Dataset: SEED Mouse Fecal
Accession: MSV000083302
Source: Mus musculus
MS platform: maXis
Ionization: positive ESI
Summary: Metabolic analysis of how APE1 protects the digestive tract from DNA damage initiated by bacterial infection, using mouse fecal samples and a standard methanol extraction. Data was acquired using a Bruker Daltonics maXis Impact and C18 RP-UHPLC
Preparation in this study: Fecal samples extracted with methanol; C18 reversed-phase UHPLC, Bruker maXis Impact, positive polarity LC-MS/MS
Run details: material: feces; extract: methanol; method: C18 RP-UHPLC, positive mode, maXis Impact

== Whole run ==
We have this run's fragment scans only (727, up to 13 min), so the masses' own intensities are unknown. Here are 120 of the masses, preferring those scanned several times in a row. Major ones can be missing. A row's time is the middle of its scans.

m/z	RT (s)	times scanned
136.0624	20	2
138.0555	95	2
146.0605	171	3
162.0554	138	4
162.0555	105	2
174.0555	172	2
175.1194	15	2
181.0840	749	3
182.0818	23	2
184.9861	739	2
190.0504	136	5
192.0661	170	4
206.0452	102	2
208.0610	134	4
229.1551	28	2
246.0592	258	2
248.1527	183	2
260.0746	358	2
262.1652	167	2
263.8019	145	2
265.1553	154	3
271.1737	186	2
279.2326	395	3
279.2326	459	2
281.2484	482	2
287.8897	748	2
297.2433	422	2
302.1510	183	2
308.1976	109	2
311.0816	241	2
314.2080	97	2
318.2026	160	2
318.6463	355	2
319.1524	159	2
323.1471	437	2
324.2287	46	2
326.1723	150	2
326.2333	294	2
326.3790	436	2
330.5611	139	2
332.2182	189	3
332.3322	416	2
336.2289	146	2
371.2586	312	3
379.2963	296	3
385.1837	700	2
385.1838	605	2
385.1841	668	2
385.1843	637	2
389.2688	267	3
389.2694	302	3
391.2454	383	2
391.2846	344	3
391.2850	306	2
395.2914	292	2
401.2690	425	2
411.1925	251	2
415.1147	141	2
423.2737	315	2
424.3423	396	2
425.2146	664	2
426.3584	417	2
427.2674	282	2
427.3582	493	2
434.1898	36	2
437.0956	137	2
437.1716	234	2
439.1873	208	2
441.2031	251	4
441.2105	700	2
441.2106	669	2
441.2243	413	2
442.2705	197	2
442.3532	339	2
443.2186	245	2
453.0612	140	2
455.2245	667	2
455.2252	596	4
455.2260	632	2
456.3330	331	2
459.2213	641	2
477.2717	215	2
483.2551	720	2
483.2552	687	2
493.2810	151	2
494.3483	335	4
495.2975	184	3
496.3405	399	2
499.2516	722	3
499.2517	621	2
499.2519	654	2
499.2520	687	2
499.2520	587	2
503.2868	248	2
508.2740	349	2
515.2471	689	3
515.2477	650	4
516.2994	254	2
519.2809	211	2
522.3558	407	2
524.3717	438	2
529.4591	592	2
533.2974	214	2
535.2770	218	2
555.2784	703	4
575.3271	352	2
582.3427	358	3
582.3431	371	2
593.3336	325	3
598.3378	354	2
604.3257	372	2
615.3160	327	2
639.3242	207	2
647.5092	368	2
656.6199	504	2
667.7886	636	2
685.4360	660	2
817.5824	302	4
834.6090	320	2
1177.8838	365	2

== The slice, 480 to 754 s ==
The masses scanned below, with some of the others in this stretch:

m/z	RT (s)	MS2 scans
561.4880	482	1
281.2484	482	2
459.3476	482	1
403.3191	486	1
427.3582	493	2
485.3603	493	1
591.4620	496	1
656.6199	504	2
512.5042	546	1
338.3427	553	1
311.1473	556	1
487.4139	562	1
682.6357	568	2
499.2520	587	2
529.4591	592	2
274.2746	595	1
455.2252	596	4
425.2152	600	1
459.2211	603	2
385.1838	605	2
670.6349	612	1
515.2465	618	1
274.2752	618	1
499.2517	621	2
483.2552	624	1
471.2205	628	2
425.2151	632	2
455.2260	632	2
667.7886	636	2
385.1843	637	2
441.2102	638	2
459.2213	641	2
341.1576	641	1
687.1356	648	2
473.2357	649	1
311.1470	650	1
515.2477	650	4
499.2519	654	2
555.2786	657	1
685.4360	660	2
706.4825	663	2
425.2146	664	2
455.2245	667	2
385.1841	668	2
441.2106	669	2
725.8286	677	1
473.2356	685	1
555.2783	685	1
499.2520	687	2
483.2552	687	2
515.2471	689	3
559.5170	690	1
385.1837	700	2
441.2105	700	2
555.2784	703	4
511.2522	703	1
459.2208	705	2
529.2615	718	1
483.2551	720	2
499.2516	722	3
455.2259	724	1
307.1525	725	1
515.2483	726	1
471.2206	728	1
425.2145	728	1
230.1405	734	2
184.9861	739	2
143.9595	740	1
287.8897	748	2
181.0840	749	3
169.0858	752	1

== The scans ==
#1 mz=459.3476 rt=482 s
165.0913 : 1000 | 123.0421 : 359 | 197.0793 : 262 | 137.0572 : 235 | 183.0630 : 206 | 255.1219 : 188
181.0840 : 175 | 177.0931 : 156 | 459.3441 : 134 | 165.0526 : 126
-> The ion is C29H47O4+. Much of the strong signal is not assigned to this ion.

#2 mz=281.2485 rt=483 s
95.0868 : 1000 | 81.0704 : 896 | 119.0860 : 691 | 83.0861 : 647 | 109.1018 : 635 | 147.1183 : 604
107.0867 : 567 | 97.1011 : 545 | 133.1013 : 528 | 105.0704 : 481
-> Tentatively the lipid FA 16:2 ethyl ester (C18H32O2, [M+H]+).
Assigned peaks:
  81.0704: C6H9+
  83.0861: C6H11+ (C12H22O2 lost)
  95.0868: C7H11+ (C11H22O2 lost)
  97.1011: C7H13+ (C11H20O2 lost)
  105.0704: C8H9+
  107.0867: C8H11+ (C10H22O2 lost)
  109.1018: C8H13+ (C10H20O2 lost)
  119.0860: C9H11+
  133.1013: C10H13+
  147.1183: C11H15+

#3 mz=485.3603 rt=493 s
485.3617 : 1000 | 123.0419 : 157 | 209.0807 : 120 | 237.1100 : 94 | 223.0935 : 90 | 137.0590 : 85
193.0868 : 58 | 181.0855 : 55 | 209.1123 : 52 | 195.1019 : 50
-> The ion is C29H50NaO4+. This ion alone may not settle the call.

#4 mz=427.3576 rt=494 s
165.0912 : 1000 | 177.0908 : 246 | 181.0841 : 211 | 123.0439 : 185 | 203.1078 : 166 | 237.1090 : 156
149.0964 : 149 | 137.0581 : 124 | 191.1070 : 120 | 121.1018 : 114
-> Ion C29H47O2+, likely [M+H]+ of C29H46O2; structure open.
Chance of each structure for C29H46O2 [M+H]+:
  CC(C)=CCCC(C)=CCCC(C)CCCC1(C)CCc2c(C)c(O)c(C)c(C)c2O1, p=0.10
  CC(C)=CCCC(C)CCCC(C)=CCCC1(C)CCc2c(C)c(O)c(C)c(C)c2O1 (in silico), p=0.03
  something else, p=0.87
Assigned peaks:
  121.1018: C9H13+
  123.0439: C7H7O2+
  149.0964: C10H13O+
  165.0912: C10H13O2+
  177.0908: C11H13O2+
  191.1070: C12H15O2+
  203.1078: C13H15O2+

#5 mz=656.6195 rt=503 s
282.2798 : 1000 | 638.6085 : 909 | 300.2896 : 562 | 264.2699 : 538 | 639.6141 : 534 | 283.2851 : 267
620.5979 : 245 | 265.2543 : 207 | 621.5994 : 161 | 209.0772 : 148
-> Ion C40H82NO5+, likely [M+H]+ of C40H81NO5; structure open. This scan alone may not settle the call.
Assigned peaks:
  264.2699: C18H34N+
  265.2543: C18H33O+
  282.2798: C18H36NO+
  620.5979: C40H78NO3+ (2 H2O lost)
  638.6085: C40H80NO4+ (H2O lost)

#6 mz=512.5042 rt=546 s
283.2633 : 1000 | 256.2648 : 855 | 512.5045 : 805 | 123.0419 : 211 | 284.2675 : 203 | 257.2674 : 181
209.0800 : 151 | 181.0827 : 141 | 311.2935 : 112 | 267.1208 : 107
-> Best ion formula, uncertain: C32H66NO3+.
Assigned peaks:
  256.2648: C16H34NO+
  283.2633: C18H35O2+
  512.5045: C32H66NO3+ precursor

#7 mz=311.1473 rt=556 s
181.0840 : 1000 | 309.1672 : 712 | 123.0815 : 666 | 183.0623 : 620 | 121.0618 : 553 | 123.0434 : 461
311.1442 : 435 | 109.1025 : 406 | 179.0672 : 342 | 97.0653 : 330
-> Best ion formula, uncertain: C14H24NaO6+. This spectrum alone may not be enough to confirm it.

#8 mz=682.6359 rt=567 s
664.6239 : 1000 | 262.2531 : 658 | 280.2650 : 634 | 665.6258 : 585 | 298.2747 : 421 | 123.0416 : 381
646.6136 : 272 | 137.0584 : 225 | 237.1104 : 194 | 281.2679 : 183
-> The ion is C42H84NO5+.

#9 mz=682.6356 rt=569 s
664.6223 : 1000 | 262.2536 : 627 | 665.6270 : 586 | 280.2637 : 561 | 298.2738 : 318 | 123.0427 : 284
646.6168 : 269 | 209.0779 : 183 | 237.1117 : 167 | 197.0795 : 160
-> The ion is C42H84NO5+.

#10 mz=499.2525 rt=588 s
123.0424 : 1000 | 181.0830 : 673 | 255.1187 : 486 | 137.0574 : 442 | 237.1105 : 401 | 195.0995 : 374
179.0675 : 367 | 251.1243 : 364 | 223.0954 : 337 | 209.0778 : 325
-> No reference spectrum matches. Formula: undetermined.

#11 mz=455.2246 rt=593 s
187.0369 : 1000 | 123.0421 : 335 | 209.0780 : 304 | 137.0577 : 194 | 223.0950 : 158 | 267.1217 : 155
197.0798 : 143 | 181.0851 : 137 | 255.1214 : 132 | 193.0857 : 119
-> Ion C21H36NaO9+, likely [M+Na]+ of C21H36O9; structure open.
Assigned peaks:
  123.0421: C5H8NaO2+
  137.0577: C6H10NaO2+
  181.0851: C8H14NaO3+
  197.0798: C8H14NaO4+
  223.0950: C10H16NaO4+
  255.1214: C11H20NaO5+
  267.1217: C12H20NaO5+ (C9H16O4 lost)

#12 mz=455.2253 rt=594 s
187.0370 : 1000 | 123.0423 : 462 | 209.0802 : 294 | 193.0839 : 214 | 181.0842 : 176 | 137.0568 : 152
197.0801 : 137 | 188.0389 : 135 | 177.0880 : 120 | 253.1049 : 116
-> Ion C21H36NaO9+, likely [M+Na]+ of C21H36O9; structure open.
Assigned peaks:
  123.0423: C5H8NaO2+
  181.0842: C8H14NaO3+
  193.0839: C9H14NaO3+
  197.0801: C8H14NaO4+
  209.0802: C9H14NaO4+
  253.1049: C11H18NaO5+

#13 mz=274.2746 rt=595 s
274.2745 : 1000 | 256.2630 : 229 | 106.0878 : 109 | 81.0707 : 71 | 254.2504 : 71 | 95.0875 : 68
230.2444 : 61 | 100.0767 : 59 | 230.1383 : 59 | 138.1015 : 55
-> Ion C16H36NO2+, likely [M+H]+ of C16H35NO2; structure open.

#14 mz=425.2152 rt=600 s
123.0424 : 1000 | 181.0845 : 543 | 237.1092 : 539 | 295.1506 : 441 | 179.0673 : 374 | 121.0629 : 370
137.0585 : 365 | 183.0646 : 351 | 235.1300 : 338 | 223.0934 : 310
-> Ion C20H34NaO8+, likely [M+Na]+ of C20H34O8; structure open. This scan alone may not settle the call.
Assigned peaks:
  121.0629: C6H10NaO+
  123.0424: C5H8NaO2+
  137.0585: C6H10NaO2+
  181.0845: C8H14NaO3+

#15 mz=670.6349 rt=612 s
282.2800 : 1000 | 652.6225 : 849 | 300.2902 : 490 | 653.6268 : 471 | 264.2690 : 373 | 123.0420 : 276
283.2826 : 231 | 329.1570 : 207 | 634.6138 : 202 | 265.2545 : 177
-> Best ion formula, uncertain: C41H84NO5+. This spectrum alone may not be enough to confirm it.

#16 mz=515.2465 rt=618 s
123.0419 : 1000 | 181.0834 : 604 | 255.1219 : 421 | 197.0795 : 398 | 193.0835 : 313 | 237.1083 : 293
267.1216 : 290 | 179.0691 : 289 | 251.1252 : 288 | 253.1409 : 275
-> Best ion formula, uncertain: C21H35N6O9+. This spectrum alone may not be enough to confirm it.
Assigned peaks:
  179.0691: C6H7N6O+
  197.0795: C6H9N6O2+
  237.1083: C8H17N2O6+
  255.1219: C9H15N6O3+
  267.1216: C10H15N6O3+

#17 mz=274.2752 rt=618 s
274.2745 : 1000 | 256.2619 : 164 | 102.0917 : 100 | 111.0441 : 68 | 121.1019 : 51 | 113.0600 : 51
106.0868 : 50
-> Best ion formula, uncertain: C16H36NO2+.

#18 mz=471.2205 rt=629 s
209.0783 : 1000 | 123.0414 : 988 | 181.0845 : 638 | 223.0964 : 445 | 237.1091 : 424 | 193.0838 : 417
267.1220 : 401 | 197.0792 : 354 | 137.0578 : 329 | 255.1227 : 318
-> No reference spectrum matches. Formula: undetermined.

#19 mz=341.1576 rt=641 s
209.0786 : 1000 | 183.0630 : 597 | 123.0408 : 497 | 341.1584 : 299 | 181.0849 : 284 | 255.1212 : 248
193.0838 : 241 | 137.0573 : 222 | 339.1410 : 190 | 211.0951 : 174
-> Best ion formula, uncertain: C15H26NaO7+. This spectrum alone may not be enough to confirm it.
Assigned peaks:
  137.0573: C6H10NaO2+
  181.0849: C8H14NaO3+ (C7H12O4 lost)
  183.0630: C7H12NaO4+ (C8H14O3 lost)
  193.0838: C9H14NaO3+ (C6H12O4 lost)
  209.0786: C9H14NaO4+ (C6H12O3 lost)
  211.0951: C9H16NaO4+ (C6H10O3 lost)
  255.1212: C11H20NaO5+ (C4H6O2 lost)
  341.1584: C15H26NaO7+ precursor

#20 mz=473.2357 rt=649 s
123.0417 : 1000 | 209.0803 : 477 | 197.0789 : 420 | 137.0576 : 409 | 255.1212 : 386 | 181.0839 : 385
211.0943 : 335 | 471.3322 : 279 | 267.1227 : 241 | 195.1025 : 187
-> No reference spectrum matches. Formula: undetermined.

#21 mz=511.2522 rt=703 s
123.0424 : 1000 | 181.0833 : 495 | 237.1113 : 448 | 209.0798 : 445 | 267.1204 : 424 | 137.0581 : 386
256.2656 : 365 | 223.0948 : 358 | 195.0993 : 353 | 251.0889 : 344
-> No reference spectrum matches. Formula: undetermined.

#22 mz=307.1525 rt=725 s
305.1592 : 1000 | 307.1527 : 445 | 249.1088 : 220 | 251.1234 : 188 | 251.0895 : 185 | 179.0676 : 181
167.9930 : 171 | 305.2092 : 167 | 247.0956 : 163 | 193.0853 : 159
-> Best ion formula, uncertain: C15H24NaO5+. This spectrum alone may not be enough to confirm it.

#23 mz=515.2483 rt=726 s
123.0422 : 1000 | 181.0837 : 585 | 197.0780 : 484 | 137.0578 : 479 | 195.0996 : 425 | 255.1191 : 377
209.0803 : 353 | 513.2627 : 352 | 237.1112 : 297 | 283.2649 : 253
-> Best ion formula, uncertain: C21H35N6O9+. This spectrum alone may not be enough to confirm it.
Assigned peaks:
  181.0837: C6H9N6O+
  195.0996: C7H11N6O+
  209.0803: C9H11N3O3+•
  237.1112: C9H13N6O2+
  255.1191: C8H19N2O7+

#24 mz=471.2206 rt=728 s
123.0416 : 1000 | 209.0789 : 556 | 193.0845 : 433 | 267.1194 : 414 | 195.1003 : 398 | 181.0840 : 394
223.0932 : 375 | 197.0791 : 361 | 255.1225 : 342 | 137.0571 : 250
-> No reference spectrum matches. Formula: undetermined.

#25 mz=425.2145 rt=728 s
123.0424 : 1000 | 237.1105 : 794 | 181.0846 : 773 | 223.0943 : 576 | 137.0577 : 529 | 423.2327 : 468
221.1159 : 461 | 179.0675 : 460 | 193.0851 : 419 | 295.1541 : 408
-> Best ion formula, uncertain: C20H34NaO8+. This scan alone may not settle the call.
Assigned peaks:
  123.0424: C5H8NaO2+
  137.0577: C6H10NaO2+
  181.0846: C8H14NaO3+
  193.0851: C9H14NaO3+
  221.1159: C11H18NaO3+
  223.0943: C10H16NaO4+
  237.1105: C11H18NaO4+ (C9H16O4 lost)
  295.1541: C16H23O5+

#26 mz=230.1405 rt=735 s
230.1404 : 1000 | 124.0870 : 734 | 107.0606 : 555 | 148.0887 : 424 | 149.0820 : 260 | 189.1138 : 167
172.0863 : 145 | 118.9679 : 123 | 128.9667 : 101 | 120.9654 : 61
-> Best ion formula, uncertain: C12H16N5+. This scan alone may not settle the call.
Assigned peaks:
  107.0606: C6H7N2+ (C6H9N3 lost)
  124.0870: C6H10N3+ (C6H6N2 lost)
  149.0820: C7H9N4+ (C5H7N lost)
  189.1138: C10H13N4+ (C2H3N lost)
  230.1404: C12H16N5+ precursor

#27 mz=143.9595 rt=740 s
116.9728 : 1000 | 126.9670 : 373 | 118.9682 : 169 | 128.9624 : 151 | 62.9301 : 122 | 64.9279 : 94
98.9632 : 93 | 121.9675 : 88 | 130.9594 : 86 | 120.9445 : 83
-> Reads as inorganic or metal-containing ion.

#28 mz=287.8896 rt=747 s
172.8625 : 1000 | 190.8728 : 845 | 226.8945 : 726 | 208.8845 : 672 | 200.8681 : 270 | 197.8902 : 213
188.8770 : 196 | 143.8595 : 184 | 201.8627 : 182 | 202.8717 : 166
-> Reads as inorganic or metal-containing ion.

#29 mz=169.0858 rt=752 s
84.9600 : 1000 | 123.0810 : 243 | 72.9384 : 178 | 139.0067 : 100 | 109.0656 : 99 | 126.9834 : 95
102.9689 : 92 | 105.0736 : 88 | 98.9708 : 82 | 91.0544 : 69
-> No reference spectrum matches. Formula: undetermined. Losses from the precursor: CH2O2 to 123.0810. By mass alone: 123.0810 C8H11O+, 109.0656 C7H9O+, 91.0544 C7H7+.

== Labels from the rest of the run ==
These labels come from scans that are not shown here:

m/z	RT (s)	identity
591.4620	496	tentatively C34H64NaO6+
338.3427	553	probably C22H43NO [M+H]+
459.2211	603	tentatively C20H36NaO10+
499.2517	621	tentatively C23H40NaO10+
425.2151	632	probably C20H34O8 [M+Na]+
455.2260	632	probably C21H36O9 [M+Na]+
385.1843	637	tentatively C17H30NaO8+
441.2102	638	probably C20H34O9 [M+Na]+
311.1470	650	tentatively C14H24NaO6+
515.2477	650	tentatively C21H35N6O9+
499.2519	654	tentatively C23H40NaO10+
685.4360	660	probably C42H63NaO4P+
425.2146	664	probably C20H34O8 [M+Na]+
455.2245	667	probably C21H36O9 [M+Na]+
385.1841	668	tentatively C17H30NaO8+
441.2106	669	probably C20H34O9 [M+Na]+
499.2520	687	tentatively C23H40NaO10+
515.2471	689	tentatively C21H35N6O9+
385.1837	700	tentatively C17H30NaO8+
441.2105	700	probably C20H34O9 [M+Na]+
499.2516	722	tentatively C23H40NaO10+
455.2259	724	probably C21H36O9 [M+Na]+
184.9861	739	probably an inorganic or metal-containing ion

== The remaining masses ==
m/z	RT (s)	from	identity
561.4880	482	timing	probably [2M+H]+ of the molecule that gives 281.2484 (tentatively FA 16:2 ethyl ester)
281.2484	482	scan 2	tentatively FA 16:2 ethyl ester, C18H32O2 [M+H]+
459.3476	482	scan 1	probably C29H47O4+ (the spectrum may be mixed)
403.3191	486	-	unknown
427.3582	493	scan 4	probably C29H46O2 [M+H]+
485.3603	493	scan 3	probably C29H50NaO4+
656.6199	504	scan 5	probably C40H81NO5 [M+H]+
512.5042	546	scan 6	tentatively C32H66NO3+
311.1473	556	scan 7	tentatively C14H24NaO6+
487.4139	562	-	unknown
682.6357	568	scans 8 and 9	probably C42H84NO5+
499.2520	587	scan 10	unknown
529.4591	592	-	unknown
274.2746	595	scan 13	probably C16H35NO2 [M+H]+
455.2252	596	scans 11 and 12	probably C21H36O9 [M+Na]+
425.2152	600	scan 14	probably C20H34O8 [M+Na]+
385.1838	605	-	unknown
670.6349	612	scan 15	tentatively C41H84NO5+
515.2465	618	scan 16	tentatively C21H35N6O9+
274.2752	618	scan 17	tentatively C16H36NO2+
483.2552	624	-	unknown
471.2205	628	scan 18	unknown
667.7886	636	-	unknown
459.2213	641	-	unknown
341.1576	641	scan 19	tentatively C15H26NaO7+
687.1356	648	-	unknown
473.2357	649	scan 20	unknown
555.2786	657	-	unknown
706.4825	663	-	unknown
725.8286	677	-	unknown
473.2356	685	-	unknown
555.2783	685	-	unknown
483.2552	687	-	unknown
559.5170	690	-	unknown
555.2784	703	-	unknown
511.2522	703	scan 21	unknown
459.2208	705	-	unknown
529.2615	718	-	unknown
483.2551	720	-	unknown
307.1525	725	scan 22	tentatively C15H24NaO5+
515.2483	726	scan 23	tentatively C21H35N6O9+
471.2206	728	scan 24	unknown
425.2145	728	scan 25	tentatively C20H34NaO8+
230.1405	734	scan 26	tentatively C12H16N5+
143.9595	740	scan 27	probably an inorganic or metal-containing ion
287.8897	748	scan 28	probably an inorganic or metal-containing ion
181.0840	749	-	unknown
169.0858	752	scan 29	unknown

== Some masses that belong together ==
- At 482 s, 2 masses probably come from one molecule, tentatively FA 16:2 ethyl ester (C18H32O2): 281.2484 [M+H]+ and 561.4880 [2M+H]+.